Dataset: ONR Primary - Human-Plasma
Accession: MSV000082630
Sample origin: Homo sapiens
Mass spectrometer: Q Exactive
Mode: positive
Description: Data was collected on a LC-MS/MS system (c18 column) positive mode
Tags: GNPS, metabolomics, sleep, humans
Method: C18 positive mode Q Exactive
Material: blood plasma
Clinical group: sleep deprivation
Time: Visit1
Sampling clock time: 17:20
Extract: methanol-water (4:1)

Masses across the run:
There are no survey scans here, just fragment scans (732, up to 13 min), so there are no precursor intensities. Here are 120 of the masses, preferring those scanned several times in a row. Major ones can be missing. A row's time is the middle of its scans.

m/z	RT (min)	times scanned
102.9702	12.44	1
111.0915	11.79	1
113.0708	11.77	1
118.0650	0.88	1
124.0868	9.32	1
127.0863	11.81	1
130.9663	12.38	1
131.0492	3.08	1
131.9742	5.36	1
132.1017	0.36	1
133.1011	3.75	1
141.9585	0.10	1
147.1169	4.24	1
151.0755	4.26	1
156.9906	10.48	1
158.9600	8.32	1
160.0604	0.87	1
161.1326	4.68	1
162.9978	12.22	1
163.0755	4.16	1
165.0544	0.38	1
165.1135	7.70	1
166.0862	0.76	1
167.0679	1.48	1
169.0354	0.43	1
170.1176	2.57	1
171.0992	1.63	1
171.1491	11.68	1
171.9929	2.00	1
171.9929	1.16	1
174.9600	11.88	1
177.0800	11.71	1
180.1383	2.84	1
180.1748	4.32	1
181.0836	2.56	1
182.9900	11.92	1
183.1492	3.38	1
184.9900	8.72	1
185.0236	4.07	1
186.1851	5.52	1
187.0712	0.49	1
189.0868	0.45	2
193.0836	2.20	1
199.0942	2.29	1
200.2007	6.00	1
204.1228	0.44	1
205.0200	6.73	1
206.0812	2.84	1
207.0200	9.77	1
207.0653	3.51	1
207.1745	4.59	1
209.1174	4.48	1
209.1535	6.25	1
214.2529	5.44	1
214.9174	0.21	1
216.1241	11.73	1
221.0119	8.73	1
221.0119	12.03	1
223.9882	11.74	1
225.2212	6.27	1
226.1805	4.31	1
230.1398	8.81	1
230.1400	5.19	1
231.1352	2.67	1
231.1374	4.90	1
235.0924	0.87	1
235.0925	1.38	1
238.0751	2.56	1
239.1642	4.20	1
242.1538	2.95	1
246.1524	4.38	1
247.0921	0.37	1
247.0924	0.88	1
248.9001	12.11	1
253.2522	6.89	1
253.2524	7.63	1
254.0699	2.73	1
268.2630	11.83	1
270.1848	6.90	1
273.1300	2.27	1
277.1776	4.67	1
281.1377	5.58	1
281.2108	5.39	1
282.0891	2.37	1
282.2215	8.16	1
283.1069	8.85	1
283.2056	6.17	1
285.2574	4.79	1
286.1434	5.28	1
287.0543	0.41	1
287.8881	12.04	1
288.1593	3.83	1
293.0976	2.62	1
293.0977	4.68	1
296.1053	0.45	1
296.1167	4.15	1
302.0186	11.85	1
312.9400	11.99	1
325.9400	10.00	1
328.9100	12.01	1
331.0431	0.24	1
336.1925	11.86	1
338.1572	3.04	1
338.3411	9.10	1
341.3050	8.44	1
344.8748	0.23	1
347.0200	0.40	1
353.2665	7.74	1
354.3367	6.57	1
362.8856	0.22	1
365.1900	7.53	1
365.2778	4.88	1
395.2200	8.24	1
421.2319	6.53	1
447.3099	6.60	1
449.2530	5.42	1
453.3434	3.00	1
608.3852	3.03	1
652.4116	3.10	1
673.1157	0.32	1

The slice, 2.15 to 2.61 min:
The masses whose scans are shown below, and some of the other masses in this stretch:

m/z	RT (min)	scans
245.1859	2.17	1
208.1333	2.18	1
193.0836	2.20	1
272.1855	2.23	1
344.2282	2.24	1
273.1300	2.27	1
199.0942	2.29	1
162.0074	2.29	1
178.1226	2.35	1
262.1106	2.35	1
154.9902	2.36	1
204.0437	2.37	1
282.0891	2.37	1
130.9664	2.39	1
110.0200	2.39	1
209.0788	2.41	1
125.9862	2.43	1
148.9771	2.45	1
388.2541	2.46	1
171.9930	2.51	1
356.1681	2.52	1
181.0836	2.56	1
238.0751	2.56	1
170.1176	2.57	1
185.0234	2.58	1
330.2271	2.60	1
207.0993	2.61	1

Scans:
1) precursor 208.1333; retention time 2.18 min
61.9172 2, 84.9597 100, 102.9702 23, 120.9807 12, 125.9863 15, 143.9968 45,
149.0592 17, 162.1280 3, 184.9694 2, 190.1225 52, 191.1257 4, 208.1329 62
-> Composition C12H18NO2+; not identified further. This scan alone may not settle the call. Much of the strong signal is not assigned to this ion.

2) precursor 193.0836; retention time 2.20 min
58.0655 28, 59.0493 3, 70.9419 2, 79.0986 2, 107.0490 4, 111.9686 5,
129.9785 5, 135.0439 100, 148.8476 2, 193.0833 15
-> Composition C9H14NaO3+; not identified further. Another ion of the same compound would help confirm this.

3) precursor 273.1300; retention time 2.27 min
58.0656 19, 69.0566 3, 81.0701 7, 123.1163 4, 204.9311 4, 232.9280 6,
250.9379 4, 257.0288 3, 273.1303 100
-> Likely inorganic or metal-containing ion. This scan alone may not settle the call. (p = 0.76)

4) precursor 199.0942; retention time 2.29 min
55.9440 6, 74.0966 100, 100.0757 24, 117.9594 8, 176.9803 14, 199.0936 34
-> Unassigned.

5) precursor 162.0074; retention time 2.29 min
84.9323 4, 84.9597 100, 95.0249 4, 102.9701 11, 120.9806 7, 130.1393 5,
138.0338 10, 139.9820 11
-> Likely inorganic or metal-containing ion. (p = 0.80)

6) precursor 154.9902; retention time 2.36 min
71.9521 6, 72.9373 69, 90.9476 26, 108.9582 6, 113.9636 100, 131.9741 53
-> Likely inorganic or metal-containing ion. (p = 0.80)

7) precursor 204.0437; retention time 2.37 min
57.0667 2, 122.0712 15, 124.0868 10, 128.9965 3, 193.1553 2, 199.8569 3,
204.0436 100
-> C6H10N3O3S+; most likely C6H9N3O3S as [M+H]+. No structure assigned. This scan alone may not settle the call. (p = 0.85).
Peak assignments:
  122.0712 C6H8N3+
  124.0868 C6H10N3+
  204.0436 precursor

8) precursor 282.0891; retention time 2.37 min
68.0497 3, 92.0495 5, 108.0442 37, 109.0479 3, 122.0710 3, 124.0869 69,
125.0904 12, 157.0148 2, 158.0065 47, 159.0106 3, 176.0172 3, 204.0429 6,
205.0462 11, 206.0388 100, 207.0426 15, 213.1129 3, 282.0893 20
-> Small ions: 124.0869 C6H10N3+, 108.0442 C6H6NO+, 92.0495 C6H6N+.

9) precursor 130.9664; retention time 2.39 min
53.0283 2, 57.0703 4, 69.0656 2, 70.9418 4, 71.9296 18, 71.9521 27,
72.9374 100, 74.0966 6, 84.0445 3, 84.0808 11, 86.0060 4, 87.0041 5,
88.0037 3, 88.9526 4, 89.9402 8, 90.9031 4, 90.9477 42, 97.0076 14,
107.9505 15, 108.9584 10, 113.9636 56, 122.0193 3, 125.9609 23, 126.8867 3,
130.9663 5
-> Likely inorganic or metal-containing ion. (p = 0.80)

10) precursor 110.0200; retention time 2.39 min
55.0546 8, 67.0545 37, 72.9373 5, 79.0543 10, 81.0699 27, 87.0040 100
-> Unassigned.

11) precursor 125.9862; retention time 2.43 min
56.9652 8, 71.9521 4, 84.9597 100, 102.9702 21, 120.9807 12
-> Probably not a sample metabolite as such: calcium adduct ion, CaC3H4NO2+. (p = 0.65)

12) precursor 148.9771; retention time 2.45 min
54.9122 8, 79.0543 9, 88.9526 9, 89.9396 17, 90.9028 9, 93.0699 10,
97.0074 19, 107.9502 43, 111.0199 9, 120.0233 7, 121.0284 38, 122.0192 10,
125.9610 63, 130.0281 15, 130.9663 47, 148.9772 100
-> Likely inorganic or metal-containing ion. (p = 0.80)

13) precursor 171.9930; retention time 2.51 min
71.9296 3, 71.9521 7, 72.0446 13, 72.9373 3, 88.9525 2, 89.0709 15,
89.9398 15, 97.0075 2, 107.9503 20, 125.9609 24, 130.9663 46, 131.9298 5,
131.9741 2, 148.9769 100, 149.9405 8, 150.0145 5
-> Likely inorganic or metal-containing ion. (p = 0.80)

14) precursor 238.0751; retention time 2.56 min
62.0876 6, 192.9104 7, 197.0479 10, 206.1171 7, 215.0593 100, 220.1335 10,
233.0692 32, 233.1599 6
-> Likely metal adduct ion. (p = 0.54)

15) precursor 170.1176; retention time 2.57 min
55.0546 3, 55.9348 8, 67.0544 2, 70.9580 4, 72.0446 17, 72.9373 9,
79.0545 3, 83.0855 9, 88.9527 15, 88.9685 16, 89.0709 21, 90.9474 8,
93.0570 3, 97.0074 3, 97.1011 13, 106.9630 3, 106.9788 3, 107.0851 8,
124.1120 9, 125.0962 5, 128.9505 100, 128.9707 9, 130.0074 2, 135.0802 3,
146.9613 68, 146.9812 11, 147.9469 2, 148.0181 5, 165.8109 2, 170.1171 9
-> Composition C9H16NO2+; not identified further. Much of the strong signal is not assigned to this ion.

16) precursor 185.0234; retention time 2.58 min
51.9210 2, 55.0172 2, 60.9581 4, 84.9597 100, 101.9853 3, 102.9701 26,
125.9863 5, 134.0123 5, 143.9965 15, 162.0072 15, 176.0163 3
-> Probably not a sample metabolite as such: calcium adduct ion, CaC5H9N2O3+. (p = 0.93)

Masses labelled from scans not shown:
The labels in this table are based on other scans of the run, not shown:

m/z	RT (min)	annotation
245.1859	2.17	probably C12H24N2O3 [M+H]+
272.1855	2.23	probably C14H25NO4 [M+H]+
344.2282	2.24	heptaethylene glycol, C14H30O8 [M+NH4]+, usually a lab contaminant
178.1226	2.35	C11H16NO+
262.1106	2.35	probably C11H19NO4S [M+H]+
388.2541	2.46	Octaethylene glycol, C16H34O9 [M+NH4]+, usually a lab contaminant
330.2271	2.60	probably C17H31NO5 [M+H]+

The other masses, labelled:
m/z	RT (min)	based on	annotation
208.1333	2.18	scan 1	probably C12H18NO2+ (the spectrum may be mixed)
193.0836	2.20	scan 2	probably C9H14NaO3+
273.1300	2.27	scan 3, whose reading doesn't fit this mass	unlabelled
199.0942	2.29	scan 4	unlabelled
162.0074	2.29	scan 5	probably an inorganic or metal-containing ion
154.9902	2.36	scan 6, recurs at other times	probably an inorganic or metal-containing ion (perhaps background, or a peak's tail)
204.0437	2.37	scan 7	probably C6H9N3O3S [M+H]+
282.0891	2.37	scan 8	unlabelled
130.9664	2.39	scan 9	probably an inorganic or metal-containing ion
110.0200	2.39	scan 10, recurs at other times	unlabelled (perhaps background, or a peak's tail)
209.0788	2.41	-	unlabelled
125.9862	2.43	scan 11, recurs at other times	probably a calcium adduct ion (perhaps background, or a peak's tail)
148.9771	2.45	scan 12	probably an inorganic or metal-containing ion
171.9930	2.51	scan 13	probably an inorganic or metal-containing ion
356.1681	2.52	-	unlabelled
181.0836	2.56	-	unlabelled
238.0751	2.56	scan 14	probably a metal adduct ion
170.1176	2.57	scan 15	probably C9H16NO2+ (the spectrum may be mixed)
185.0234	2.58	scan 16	probably a calcium adduct ion
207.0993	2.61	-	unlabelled